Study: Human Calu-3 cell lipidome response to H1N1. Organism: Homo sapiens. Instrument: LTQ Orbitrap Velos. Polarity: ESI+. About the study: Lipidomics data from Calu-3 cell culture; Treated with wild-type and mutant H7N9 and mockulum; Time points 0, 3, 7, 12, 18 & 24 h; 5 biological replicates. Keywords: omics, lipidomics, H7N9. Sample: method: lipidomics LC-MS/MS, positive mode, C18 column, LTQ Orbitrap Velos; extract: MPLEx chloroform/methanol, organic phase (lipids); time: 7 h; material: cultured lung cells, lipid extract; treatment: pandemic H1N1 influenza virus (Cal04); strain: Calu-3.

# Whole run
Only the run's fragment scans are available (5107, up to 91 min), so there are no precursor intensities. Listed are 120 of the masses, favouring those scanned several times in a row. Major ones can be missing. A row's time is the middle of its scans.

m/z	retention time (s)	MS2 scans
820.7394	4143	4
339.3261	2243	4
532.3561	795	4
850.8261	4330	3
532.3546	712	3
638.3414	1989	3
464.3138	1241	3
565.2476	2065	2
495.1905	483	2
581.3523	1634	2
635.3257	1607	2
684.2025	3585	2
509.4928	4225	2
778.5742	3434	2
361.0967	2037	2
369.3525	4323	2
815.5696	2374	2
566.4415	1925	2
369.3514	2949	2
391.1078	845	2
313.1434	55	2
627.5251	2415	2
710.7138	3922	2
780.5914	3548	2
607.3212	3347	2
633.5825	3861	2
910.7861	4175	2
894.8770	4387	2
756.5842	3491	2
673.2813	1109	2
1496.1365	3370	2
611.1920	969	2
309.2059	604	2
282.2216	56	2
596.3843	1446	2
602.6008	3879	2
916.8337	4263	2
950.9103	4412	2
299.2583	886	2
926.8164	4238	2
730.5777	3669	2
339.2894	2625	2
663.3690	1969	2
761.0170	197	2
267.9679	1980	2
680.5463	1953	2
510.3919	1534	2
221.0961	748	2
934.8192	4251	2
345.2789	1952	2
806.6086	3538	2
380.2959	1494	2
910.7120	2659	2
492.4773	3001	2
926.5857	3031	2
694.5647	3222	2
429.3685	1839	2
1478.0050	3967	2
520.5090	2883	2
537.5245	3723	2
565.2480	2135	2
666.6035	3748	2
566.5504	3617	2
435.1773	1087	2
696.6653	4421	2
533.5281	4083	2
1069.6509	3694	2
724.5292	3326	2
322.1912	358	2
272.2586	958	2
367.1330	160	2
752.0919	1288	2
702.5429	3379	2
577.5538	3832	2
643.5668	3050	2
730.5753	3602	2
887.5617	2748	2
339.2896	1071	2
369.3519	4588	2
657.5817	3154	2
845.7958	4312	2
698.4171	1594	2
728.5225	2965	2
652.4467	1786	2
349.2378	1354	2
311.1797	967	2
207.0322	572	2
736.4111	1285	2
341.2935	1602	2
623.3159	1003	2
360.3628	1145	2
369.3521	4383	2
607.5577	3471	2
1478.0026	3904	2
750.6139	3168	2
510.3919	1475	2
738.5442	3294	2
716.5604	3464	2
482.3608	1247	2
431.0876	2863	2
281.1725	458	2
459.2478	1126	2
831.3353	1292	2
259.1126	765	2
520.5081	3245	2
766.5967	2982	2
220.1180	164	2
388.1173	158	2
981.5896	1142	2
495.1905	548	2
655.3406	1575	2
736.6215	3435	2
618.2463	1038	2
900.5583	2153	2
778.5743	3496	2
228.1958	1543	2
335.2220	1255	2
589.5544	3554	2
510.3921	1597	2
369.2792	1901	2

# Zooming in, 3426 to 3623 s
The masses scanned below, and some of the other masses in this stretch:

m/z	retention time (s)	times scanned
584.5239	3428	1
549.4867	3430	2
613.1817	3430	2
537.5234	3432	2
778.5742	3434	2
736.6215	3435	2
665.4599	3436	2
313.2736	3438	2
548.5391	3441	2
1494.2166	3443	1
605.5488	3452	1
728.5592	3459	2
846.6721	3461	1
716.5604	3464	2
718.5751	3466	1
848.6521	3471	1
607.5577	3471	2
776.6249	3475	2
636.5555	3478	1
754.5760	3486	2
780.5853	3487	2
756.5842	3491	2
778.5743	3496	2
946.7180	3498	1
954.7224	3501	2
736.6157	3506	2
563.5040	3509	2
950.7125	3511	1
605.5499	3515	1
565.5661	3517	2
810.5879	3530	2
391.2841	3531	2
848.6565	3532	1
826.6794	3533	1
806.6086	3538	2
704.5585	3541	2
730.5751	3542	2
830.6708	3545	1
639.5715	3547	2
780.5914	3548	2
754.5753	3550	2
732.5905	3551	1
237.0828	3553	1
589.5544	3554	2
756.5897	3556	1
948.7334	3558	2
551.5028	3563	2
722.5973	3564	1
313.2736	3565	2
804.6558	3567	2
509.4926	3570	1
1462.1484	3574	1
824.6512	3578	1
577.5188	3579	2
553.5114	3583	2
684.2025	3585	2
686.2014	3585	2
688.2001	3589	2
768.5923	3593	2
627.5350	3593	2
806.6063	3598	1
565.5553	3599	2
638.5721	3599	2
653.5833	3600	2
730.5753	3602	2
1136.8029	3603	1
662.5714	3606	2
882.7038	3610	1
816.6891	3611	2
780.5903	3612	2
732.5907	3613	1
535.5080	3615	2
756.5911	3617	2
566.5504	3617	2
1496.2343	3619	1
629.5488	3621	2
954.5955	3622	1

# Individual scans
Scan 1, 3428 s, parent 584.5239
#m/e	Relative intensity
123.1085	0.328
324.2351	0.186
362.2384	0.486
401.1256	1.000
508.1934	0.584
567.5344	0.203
Best ion formula, uncertain: C35H70NO5+. A better scan would help confirm this.

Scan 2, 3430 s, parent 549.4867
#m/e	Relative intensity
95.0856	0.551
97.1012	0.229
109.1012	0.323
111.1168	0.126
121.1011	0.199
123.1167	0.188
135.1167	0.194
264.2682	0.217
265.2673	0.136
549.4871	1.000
C35H65O4+; most likely C35H66O5 as [M+H-H2O]+. No structure assigned. A better scan would help confirm this.

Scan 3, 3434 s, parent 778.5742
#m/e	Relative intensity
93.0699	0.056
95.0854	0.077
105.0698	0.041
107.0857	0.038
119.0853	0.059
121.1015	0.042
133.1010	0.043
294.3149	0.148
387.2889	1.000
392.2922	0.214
Fragment formulas: 392.2922 C20H43NO4P+, 387.2889 C25H39O3+, 294.3149 C20H40N+. Ion formula C45H81NO7P+; adduct and structure open. Likely class: Glycerophospholipids.

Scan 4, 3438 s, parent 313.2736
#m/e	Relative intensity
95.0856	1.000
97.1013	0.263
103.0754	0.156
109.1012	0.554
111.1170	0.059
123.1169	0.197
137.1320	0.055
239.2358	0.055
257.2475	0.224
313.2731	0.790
Fragments: 109.1012 C8H13+, 97.1013 C7H13+, 95.0856 C7H11+. Ion formula C19H37O3+; adduct and structure open. Likely class: Glycerolipids.

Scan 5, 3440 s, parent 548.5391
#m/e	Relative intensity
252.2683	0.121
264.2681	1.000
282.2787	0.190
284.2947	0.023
Cer 18:1;O2/18:0, C36H71NO3, [M+H-H2O]+; ceramide by its class-specific fragments.

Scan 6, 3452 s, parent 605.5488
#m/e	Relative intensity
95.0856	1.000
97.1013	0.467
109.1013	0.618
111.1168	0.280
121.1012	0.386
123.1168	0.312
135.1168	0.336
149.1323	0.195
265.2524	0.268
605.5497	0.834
C39H73O4+; most likely C39H74O5 as [M+H-H2O]+. No structure assigned. Likely class: Glycerolipids.

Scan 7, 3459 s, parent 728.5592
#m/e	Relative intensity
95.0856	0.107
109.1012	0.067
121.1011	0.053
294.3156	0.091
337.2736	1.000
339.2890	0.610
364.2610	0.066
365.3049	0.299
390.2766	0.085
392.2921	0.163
Peaks explained: 365.3049 C23H41O3+, 339.2890 C21H39O3+, 337.2736 C21H37O3+. C41H79NO7P+; most likely C41H78NO7P as [M+H]+. No structure assigned. Likely class: Glycerophospholipids.

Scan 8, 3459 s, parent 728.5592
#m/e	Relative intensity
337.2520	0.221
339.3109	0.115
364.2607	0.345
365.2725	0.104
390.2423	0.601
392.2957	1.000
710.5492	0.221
Best ion formula, uncertain: C41H79NO7P+. Likely class: Glycerophospholipids.

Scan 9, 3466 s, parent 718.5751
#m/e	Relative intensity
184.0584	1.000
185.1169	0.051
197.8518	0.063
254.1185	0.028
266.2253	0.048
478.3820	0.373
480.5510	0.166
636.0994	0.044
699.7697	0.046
Best ion formula, uncertain: C40H81NO7P+. A better scan would help confirm this.

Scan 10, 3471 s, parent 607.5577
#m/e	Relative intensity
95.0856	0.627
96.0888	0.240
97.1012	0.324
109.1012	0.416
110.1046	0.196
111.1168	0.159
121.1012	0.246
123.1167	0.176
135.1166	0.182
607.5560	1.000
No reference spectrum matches. Formula: undetermined. Small ions: 135.1166 C10H15+, 121.1012 C9H13+, 109.1012 C8H13+, 97.1012 C7H13+, 95.0856 C7H11+.

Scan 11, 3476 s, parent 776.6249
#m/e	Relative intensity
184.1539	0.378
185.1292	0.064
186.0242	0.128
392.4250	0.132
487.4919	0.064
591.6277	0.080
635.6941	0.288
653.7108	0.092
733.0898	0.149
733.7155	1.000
Best ion formula, uncertain: C43H86NO10+. Much of the strong signal is not assigned to this ion.

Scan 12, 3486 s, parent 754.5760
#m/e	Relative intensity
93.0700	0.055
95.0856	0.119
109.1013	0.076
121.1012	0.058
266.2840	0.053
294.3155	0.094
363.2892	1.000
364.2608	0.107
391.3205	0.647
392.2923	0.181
Peaks explained: 392.2923 C20H43NO4P+, 391.3205 C25H43O3+, 364.2608 C18H39NO4P+, 363.2892 C23H39O3+, 294.3155 C20H40N+, 95.0856 C7H11+. Ion formula C43H81NO7P+; adduct and structure open. Likely class: Glycerophospholipids.

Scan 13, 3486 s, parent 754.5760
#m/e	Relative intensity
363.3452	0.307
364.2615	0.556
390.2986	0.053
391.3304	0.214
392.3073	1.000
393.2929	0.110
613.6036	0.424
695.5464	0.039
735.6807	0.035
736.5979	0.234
Best ion formula, uncertain: C43H81NO7P+. A better scan would help confirm this.

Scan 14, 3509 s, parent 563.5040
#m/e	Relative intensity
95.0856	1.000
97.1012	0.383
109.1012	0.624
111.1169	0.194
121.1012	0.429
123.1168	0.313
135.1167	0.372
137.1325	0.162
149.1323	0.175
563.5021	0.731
Best ion formula, uncertain: C36H67O4+.

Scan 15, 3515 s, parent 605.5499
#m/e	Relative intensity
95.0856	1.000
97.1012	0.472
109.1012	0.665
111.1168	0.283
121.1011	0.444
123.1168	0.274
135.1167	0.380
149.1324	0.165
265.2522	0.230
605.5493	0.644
C39H73O4+; most likely C39H74O5 as [M+H-H2O]+. No structure assigned. Likely class: Glycerolipids.

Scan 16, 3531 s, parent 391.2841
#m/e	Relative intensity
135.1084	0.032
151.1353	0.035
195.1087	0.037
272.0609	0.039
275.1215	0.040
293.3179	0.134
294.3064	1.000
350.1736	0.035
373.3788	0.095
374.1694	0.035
Best ion formula, uncertain: C24H39O4+. Much of the strong signal is not assigned to this ion.

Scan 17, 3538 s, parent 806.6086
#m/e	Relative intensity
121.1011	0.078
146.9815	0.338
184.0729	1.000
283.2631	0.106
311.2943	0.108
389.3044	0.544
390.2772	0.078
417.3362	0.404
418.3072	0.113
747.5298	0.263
Ion formula C47H85NO7P+; adduct and structure open. Likely class: Glycerophospholipids.

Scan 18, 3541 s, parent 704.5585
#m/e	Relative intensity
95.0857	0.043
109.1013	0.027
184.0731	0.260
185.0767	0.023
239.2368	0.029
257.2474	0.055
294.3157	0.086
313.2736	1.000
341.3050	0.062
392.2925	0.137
Peaks explained: 392.2925 C20H43NO4P+, 313.2736 C19H37O3+, 294.3157 C20H40N+, 184.0731 C5H15NO4P+. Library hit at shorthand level: PE O-34:1 | C39H78NO7P | [M+H]+. Sum composition; the individual chains are not resolved. Compound class: ether phosphatidylethanolamine.

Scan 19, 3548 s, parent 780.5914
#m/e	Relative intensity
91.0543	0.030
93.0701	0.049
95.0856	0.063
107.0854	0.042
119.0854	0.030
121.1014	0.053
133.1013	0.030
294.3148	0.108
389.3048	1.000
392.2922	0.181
Ion formula C45H83NO7P+; adduct and structure open. Likely class: Glycerophospholipids.

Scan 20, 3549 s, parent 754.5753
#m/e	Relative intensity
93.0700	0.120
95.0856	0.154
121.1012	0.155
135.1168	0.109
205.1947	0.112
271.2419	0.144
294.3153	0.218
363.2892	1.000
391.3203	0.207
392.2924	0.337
Ion formula C43H81NO7P+; adduct and structure open. Likely class: Glycerophospholipids.

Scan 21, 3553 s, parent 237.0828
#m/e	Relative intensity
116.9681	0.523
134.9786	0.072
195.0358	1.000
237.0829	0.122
Likely inorganic or metal-containing ion.

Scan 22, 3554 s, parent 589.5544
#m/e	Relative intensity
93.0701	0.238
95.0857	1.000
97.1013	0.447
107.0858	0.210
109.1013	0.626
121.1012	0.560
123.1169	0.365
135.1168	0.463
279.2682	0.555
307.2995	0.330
Ion formula C39H73O3+; adduct and structure open.

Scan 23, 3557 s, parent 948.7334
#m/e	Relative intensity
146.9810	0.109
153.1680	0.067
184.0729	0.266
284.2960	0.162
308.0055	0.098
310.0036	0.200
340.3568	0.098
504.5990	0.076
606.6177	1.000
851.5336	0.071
Assigned ions: 606.6177 C40H80NO2+, 340.3568 C22H46NO+, 284.2960 C18H38NO+. C52H102NO13+; most likely C52H101NO13 as [M+H]+. No structure assigned. Likely class: Sphingolipids.

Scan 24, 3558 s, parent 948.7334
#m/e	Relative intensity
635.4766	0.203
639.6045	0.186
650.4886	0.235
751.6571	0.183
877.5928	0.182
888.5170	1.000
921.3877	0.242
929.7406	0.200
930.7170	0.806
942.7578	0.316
Ion formula C52H102NO13+; adduct and structure open. A better scan would help confirm this.

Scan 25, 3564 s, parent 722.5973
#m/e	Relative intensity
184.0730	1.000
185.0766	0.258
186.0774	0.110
A weak lead: PC O-32:0, C40H82NO7P, [M+H]+. What was isolated is the M+2 isotope of that ion.

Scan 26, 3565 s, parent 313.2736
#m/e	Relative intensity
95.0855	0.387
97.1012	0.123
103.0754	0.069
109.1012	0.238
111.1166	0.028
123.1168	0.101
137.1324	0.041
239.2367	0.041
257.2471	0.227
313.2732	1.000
Fragments: 257.2471 C16H33O2+, 123.1168 C9H15+, 109.1012 C8H13+, 103.0754 C5H11O2+, 97.1012 C7H13+, 95.0855 C7H11+. Ion formula C19H37O3+; adduct and structure open. Likely class: Glycerolipids.

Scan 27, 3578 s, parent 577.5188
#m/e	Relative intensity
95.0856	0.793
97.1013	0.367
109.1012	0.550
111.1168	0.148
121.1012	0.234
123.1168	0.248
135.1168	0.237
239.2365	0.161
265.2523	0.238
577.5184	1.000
Peaks explained: 123.1168 C9H15+, 109.1012 C8H13+, 97.1013 C7H13+, 95.0856 C7H11+. Ion formula C37H69O4+; adduct and structure open. Likely class: Glycerolipids.

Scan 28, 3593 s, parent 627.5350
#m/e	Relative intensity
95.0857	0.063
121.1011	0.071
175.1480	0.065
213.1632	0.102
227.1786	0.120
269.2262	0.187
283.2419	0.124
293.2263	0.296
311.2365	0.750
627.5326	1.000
Fragment formulas: 311.2365 C22H31O+, 293.2263 C22H29+. Ion formula C41H71O4+; adduct and structure open. Likely class: Glycerolipids.

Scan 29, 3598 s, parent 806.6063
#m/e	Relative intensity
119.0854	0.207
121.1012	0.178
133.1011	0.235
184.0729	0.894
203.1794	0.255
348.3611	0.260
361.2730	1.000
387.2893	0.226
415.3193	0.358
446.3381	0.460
Best ion formula, uncertain: C47H85NO7P+.

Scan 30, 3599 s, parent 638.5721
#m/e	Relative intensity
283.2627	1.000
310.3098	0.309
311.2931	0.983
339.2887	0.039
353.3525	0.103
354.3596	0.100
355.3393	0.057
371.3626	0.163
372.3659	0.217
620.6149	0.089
Ion formula C39H76NO5+; adduct and structure open. Likely class: Glycerolipids.

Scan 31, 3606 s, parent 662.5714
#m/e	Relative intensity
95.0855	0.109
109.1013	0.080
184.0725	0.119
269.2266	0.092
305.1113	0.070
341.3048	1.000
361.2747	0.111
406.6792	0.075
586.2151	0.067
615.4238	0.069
Best ion formula, uncertain: C41H76NO5+.

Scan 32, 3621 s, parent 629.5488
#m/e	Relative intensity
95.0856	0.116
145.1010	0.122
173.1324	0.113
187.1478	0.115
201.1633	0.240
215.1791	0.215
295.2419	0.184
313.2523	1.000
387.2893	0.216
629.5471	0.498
Ion formula C41H73O4+; adduct and structure open. Likely class: Glycerolipids.

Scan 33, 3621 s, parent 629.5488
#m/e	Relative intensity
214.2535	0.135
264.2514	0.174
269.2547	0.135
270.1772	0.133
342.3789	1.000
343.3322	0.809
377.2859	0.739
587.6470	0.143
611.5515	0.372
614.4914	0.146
Ion formula C41H73O4+; adduct and structure open. A better scan would help confirm this. Much of the strong signal is not assigned to this ion.

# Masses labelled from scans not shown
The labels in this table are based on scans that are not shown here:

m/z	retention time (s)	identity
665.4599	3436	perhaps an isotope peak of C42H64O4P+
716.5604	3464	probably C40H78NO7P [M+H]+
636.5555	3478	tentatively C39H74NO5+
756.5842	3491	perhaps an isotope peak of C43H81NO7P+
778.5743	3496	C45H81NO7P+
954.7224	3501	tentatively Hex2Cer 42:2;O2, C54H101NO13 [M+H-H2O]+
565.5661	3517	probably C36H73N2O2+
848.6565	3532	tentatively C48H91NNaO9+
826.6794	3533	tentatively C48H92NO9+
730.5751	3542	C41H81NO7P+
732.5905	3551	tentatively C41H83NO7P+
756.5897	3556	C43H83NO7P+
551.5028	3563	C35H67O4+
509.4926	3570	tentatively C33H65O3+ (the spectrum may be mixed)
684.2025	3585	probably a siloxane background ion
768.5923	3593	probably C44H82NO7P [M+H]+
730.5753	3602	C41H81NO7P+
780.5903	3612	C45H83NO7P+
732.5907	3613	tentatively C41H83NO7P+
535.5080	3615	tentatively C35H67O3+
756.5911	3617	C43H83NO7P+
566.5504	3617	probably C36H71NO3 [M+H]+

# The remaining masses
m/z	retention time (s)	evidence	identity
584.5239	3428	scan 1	tentatively C35H70NO5+
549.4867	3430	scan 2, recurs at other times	probably C35H66O5 [M+H-H2O]+ (perhaps background, or a peak's tail)
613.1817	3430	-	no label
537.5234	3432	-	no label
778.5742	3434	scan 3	C45H81NO7P+
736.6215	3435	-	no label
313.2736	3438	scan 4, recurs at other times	C19H37O3+ (perhaps background, or a peak's tail)
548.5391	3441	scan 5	Cer 18:1;O2/18:0, C36H71NO3 [M+H-H2O]+
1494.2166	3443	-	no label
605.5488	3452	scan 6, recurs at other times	probably C39H74O5 [M+H-H2O]+ (perhaps background, or a peak's tail)
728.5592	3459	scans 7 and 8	probably C41H78NO7P [M+H]+
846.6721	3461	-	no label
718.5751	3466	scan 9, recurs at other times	tentatively C40H81NO7P+ (perhaps background, or a peak's tail)
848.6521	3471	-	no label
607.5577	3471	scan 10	no label
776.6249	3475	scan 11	tentatively C43H86NO10+ (the spectrum may be mixed)
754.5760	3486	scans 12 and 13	C43H81NO7P+
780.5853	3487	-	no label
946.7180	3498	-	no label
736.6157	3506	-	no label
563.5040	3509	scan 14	tentatively C36H67O4+
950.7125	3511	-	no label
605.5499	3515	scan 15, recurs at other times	probably C39H74O5 [M+H-H2O]+ (perhaps background, or a peak's tail)
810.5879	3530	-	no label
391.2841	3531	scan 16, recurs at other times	tentatively C24H39O4+ (the spectrum may be mixed) (perhaps background, or a peak's tail)
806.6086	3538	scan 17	C47H85NO7P+
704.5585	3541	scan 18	putatively PE O-34:1, C39H78NO7P [M+H]+
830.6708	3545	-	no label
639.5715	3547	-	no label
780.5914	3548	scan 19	C45H83NO7P+
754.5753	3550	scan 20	C43H81NO7P+
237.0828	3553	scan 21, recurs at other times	probably an inorganic or metal-containing ion (perhaps background, or a peak's tail)
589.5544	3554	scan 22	C39H73O3+
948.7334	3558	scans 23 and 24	probably C52H101NO13 [M+H]+
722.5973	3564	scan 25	perhaps an isotope peak of C40H83NO7P+
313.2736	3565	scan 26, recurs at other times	C19H37O3+ (perhaps background, or a peak's tail)
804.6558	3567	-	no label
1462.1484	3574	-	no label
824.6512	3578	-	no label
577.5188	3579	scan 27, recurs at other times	C37H69O4+ (perhaps background, or a peak's tail)
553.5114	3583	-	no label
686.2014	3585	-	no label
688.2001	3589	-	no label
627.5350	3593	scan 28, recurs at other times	C41H71O4+ (perhaps background, or a peak's tail)
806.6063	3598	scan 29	tentatively C47H85NO7P+
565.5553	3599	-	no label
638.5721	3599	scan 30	C39H76NO5+
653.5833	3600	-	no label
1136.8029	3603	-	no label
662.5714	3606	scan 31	tentatively C41H76NO5+
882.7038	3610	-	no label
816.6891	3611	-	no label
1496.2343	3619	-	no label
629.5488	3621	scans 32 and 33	C41H73O4+
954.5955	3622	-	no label